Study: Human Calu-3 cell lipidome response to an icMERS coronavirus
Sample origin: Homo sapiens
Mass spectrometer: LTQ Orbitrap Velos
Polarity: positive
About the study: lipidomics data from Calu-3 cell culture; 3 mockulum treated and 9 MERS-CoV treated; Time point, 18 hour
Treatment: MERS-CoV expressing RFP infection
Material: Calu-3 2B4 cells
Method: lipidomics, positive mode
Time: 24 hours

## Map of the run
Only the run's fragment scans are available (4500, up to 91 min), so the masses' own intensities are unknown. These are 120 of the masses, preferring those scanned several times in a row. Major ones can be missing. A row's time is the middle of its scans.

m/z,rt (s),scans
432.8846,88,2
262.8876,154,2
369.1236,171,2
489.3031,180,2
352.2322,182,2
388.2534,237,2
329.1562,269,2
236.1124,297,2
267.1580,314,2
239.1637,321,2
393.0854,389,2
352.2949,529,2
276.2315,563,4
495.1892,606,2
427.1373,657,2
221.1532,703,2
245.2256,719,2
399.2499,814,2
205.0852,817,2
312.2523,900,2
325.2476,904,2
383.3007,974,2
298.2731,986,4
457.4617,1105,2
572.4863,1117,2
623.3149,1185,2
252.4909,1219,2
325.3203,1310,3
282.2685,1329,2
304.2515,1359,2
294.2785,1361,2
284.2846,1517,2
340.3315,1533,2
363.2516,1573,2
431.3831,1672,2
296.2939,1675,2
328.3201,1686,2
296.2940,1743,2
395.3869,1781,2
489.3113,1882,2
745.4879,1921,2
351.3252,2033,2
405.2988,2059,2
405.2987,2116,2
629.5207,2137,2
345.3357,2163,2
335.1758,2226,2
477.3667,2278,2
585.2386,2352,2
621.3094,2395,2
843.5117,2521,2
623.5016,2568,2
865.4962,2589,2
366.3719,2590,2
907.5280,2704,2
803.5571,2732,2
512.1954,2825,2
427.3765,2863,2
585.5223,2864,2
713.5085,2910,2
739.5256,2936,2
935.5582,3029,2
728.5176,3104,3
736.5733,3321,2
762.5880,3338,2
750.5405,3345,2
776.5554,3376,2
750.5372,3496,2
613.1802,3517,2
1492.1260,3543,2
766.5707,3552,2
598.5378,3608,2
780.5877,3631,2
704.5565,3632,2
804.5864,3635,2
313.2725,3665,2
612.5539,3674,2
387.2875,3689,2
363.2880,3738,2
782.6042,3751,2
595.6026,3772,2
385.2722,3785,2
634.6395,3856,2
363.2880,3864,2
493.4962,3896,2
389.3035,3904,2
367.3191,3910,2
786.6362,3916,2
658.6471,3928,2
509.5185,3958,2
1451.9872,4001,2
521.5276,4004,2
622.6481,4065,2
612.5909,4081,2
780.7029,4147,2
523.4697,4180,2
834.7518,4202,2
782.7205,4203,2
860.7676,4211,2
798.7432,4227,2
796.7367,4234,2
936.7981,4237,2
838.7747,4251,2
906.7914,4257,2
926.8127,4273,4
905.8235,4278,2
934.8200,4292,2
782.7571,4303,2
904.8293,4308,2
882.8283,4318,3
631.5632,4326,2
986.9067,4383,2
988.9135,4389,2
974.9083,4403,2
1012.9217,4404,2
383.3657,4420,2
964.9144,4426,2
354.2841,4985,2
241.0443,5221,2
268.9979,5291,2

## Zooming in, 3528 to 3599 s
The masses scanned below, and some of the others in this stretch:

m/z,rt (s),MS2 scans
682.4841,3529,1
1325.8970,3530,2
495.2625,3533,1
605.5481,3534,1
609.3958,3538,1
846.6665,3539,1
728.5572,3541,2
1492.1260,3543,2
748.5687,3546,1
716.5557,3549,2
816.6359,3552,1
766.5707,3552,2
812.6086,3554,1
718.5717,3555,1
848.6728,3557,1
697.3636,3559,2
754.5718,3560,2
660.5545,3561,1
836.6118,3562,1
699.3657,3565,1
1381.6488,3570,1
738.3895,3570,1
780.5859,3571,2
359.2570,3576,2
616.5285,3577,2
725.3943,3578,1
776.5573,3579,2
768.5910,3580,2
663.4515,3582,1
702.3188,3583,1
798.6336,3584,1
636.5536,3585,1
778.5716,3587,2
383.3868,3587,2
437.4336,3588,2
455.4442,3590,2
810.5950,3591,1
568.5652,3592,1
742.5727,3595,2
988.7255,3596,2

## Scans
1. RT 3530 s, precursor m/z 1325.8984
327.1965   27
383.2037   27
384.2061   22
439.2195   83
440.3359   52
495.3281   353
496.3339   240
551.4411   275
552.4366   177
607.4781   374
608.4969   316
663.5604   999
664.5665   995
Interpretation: Tentative composition C84H127O8P2+. Another ion of the same compound would help confirm this. Some main peaks are unassigned, so the spectrum may be mixed.

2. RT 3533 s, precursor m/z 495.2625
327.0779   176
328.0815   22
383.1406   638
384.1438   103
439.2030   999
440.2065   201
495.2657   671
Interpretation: Tentatively tris(4-tert-butylphenyl) phosphate, CC(C)(C)c1ccc(OP(=O)(Oc2ccc(C(C)(C)C)cc2)Oc2ccc(C(C)(C)C)cc2)cc1 (C30H39O4P, [M+H]+).
Annotated peaks: 327.0779 = C18H16O4P+; 383.1406 = C22H24O4P+; 439.2030 = C26H32O4P+; 495.2657 = precursor
Structure candidates for C30H39O4P [M+H]+, most likely first: tris(4-tert-butylphenyl) phosphate, CC(C)(C)c1ccc(OP(=O)(Oc2ccc(C(C)(C)C)cc2)Oc2ccc(C(C)(C)C)cc2)cc1 (54%); Tris(tert-butylphenyl) phosphate, CC(C)(C)c1ccccc1OP(=O)(Oc1ccccc1C(C)(C)C)Oc1ccccc1C(C)(C)C (9%); tris[4-(2-methylpropyl)phenyl] phosphate, CC(C)Cc1ccc(OP(=O)(Oc2ccc(CC(C)C)cc2)Oc2ccc(CC(C)C)cc2)cc1 (6%); something else (31%)

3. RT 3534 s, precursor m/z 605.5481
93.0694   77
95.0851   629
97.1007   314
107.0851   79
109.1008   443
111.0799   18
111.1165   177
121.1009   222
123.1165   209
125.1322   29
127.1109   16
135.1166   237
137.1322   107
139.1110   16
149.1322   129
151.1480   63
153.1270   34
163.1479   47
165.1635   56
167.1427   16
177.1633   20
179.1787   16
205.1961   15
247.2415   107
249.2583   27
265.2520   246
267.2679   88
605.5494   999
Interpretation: Ion C39H73O4+, likely [M+H-H2O]+ of C39H74O5; structure open. Class: Glycerolipids.
Annotated peaks: 93.0694 = C7H9+; 95.0851 = C7H11+; 97.1007 = C7H13+; 107.0851 = C8H11+; 109.1008 = C8H13+; 111.1165 = C8H15+; 121.1009 = C9H13+; 123.1165 = C9H15+; 125.1322 = C9H17+; 135.1166 = C10H15+; 137.1322 = C10H17+; 149.1322 = C11H17+; 151.1480 = C11H19+; 153.1270 = C10H17O+; 163.1479 = C12H19+; 165.1635 = C12H21+; 247.2415 = C18H31+; 249.2583 = C18H33+; 265.2520 = C18H33O+; 267.2679 = C18H35O+; 605.5494 = precursor

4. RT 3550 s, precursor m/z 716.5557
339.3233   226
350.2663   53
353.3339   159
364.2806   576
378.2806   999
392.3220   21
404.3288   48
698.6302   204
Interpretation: Ion formula C40H79NO7P+; adduct and structure open. A better scan would help confirm this.

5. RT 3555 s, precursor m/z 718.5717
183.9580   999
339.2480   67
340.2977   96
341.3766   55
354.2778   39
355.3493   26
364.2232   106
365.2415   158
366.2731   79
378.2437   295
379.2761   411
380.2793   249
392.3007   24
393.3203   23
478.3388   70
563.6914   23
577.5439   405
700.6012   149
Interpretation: Tentative composition C40H81NO7P+.

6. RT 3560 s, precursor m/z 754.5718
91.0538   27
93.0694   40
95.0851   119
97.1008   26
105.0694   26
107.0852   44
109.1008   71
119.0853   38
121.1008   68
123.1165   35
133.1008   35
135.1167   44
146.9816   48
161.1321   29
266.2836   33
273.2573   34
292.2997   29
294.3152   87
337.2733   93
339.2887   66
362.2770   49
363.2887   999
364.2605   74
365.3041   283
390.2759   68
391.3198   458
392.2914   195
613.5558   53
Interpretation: [M+H]+ of PE O-38:4, C43H80NO7P.
Annotated peaks: 95.0851 = C7H11+; 107.0852 = C8H11+; 109.1008 = C8H13+; 121.1008 = C9H13+; 135.1167 = C10H15+; 294.3152 = C20H40N+; 337.2733 = C21H37O3+; 339.2887 = C21H39O3+; 363.2887 = C23H39O3+; 364.2605 = C18H39NO4P+; 365.3041 = C23H41O3+; 390.2759 = C20H41NO4P+; 391.3198 = C25H43O3+; 392.2914 = C20H43NO4P+; 613.5558 = C41H73O3+

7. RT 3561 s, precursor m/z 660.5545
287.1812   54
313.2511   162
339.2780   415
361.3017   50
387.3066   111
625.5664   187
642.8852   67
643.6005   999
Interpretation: Tentative composition C41H74NO5+. A better scan would help confirm this. Some main peaks are unassigned, so the spectrum may be mixed.

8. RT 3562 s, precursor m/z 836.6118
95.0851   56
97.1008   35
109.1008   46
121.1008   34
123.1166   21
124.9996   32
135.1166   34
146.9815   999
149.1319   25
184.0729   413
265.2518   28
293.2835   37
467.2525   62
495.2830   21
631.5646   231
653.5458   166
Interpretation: Ion C46H88NNaO8P+, likely [M+Na]+ of C46H88NO8P; structure open. Class: Glycerophospholipids. A better scan would help confirm this.
Annotated peaks: 95.0851 = C7H11+; 109.1008 = C8H13+; 146.9815 = C2H5NaO4P+; 467.2525 = C23H41NaO6P+

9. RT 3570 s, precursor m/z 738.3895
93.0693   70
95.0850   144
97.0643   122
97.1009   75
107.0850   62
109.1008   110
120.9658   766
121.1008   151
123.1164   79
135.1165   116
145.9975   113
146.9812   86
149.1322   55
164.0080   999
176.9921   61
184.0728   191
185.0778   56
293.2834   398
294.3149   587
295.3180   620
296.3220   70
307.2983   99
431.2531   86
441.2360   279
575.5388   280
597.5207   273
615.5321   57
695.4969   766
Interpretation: Fragments with one fitting formula: 149.1322 C11H17+, 135.1165 C10H15+, 123.1164 C9H15+, 121.1008 C9H13+, 109.1008 C8H13+, 107.0850 C8H11+, 97.1009 C7H13+, 95.0850 C7H11+, 93.0693 C7H9+. No confident formula. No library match.

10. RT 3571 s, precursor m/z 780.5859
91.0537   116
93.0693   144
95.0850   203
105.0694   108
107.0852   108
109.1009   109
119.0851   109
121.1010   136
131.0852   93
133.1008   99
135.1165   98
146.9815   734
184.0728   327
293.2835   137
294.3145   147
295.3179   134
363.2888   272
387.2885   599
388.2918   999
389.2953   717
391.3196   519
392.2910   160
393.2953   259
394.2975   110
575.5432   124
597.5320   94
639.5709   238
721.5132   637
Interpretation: Tentative composition C45H83NO7P+. A better scan would help confirm this.
Annotated peaks: 91.0537 = C7H7+; 93.0693 = C7H9+; 95.0850 = C7H11+; 105.0694 = C8H9+; 107.0852 = C8H11+; 109.1009 = C8H13+; 119.0851 = C9H11+; 121.1010 = C9H13+; 131.0852 = C10H11+; 133.1008 = C10H13+; 135.1165 = C10H15+; 184.0728 = C5H15NO4P+; 293.2835 = C20H37O+; 294.3145 = C20H40N+; 363.2888 = C23H39O3+; 387.2885 = C25H39O3+; 391.3196 = C25H43O3+; 392.2910 = C20H43NO4P+; 575.5432 = C41H69N+•; 639.5709 = C43H75O3+; 721.5132 = C42H74O7P+

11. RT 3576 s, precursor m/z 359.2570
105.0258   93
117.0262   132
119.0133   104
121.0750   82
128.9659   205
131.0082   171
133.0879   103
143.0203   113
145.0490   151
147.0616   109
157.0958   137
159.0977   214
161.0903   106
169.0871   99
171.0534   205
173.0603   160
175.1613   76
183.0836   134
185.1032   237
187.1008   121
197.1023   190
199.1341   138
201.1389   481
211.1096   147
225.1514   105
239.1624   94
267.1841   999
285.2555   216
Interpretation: Tentative composition C23H35O3+. Some main peaks are unassigned, so the spectrum may be mixed.

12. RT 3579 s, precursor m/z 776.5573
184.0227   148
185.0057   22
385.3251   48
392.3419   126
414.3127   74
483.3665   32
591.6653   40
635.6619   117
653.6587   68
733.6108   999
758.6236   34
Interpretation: Tentative composition C45H79NO7P+. A better scan would help confirm this. Some main peaks are unassigned, so the spectrum may be mixed.

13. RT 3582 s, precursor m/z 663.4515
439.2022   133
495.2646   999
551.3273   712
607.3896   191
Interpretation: Likely Tris(2,4-di-tert-butylphenyl)phosphate, CC(C)(C)c1ccc(OP(=O)(Oc2ccc(C(C)(C)C)cc2C(C)(C)C)Oc2ccc(C(C)(C)C)cc2C(C)(C)C)c(C(C)(C)C)c1 or a close isomer (C42H63O4P, [M+H]+). Class: Organic phosphoric acids and derivatives.
Annotated peaks: 439.2022 = C26H32O4P+; 495.2646 = C30H40O4P+; 551.3273 = C34H48O4P+; 607.3896 = C38H56O4P+
Structure candidates for C42H63O4P [M+H]+, most likely first: Tris(2,4-di-tert-butylphenyl)phosphate, CC(C)(C)c1ccc(OP(=O)(Oc2ccc(C(C)(C)C)cc2C(C)(C)C)Oc2ccc(C(C)(C)C)cc2C(C)(C)C)c(C(C)(C)C)c1 (40%); tris(3,5-ditert-butylphenyl) phosphate, CC(C)(C)c1cc(OP(=O)(Oc2cc(C(C)(C)C)cc(C(C)(C)C)c2)Oc2cc(C(C)(C)C)cc(C(C)(C)C)c2)cc(C(C)(C)C)c1 (4%); something else (56%)

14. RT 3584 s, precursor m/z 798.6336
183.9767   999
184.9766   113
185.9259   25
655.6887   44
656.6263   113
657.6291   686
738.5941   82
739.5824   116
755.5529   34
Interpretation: Tentative composition C46H89NO7P+. A better scan would help confirm this.
Annotated peaks: 657.6291 = C41H86O3P+; 739.5824 = C43H82NO6P+•

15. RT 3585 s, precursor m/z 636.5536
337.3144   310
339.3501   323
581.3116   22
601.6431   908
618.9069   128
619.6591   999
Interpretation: Likely inorganic or metal-containing ion.

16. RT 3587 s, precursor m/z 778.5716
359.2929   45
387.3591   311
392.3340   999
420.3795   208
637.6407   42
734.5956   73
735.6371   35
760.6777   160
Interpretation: Tentative composition C45H81NO7P+.

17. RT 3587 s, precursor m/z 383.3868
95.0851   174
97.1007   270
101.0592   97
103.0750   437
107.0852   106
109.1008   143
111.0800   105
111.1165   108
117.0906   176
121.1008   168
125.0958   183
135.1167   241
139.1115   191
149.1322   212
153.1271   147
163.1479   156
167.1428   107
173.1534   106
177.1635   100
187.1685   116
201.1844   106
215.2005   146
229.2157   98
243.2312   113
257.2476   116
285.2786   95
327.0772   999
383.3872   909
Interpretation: Ion C25H51O2+, likely [M+H]+ of C25H50O2; structure open.
Annotated peaks: 95.0851 = C7H11+; 97.1007 = C7H13+; 101.0592 = C5H9O2+; 103.0750 = C5H11O2+; 107.0852 = C8H11+; 109.1008 = C8H13+; 111.0800 = C7H11O+; 111.1165 = C8H15+; 117.0906 = C6H13O2+; 121.1008 = C9H13+; 125.0958 = C8H13O+; 135.1167 = C10H15+; 139.1115 = C9H15O+; 149.1322 = C11H17+; 153.1271 = C10H17O+; 163.1479 = C12H19+; 167.1428 = C11H19O+; 173.1534 = C10H21O2+; 177.1635 = C13H21+; 187.1685 = C11H23O2+; 201.1844 = C12H25O2+; 215.2005 = C13H27O2+; 229.2157 = C14H29O2+; 243.2312 = C15H31O2+; 257.2476 = C16H33O2+; 285.2786 = C18H37O2+; 383.3872 = precursor
Structure candidates for C25H50O2 [M+H]+, most likely first: Methyl tetracosanoate, CCCCCCCCCCCCCCCCCCCCCCCC(=O)OC (38%); something else (62%)

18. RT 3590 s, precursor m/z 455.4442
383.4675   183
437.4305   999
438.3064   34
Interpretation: Tentative composition C29H59O3+.

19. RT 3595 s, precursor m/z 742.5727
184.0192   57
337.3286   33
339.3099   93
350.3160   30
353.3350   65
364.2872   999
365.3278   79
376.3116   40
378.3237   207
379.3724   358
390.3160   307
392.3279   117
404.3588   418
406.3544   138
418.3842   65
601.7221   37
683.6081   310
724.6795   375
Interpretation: Tentative composition C42H81NO7P+. A better scan would help confirm this.
Annotated peaks: 390.3160 = C28H40N+; 392.3279 = C21H47NO3P+

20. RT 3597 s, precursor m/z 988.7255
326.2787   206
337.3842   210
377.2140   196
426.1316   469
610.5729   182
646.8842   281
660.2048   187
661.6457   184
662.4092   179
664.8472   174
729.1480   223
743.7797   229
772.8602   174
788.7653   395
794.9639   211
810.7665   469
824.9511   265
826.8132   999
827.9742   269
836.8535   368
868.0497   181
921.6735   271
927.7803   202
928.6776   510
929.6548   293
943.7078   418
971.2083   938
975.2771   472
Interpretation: Mass differences fit CH3NO to 943.7078, C3H9N to 929.6548. No confident formula. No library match.

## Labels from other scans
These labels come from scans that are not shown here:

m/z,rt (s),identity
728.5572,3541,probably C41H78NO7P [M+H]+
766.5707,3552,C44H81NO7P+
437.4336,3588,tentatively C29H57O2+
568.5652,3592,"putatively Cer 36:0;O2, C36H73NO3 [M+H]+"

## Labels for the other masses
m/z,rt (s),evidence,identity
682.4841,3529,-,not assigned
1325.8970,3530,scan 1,tentatively C84H127O8P2+ (the spectrum may be mixed)
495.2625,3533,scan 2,"tentatively tris(4-tert-butylphenyl) phosphate, C30H39O4P [M+H]+, usually a lab contaminant"
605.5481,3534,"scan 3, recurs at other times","probably C39H74O5 [M+H-H2O]+ (perhaps background, or a peak's tail)"
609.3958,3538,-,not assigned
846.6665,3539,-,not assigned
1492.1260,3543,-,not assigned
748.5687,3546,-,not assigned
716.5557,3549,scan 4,probably C40H79NO7P+
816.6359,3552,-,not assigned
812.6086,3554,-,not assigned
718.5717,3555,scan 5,tentatively C40H81NO7P+
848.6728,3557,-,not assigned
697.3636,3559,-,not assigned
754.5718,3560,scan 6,"PE O-38:4, C43H80NO7P [M+H]+"
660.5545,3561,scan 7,tentatively C41H74NO5+ (the spectrum may be mixed)
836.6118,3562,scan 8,probably C46H88NO8P [M+Na]+
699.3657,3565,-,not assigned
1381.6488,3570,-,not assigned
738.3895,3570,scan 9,not assigned
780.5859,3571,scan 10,tentatively C45H83NO7P+
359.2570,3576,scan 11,tentatively C23H35O3+ (the spectrum may be mixed)
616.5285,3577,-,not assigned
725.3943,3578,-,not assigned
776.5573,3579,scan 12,tentatively C45H79NO7P+ (the spectrum may be mixed)
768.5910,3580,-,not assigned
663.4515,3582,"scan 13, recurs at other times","likely Tris(2,4-di-tert-butylphenyl)phosphate or an isomer, C42H63O4P [M+H]+, usually a lab contaminant (perhaps background, or a peak's tail)"
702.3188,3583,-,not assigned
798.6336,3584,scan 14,tentatively C46H89NO7P+
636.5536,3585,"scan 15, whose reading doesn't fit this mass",not assigned
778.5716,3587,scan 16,tentatively C45H81NO7P+
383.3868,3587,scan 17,probably C25H50O2 [M+H]+
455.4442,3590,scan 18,tentatively C29H59O3+
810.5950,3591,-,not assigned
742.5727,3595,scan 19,tentatively C42H81NO7P+
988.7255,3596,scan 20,not assigned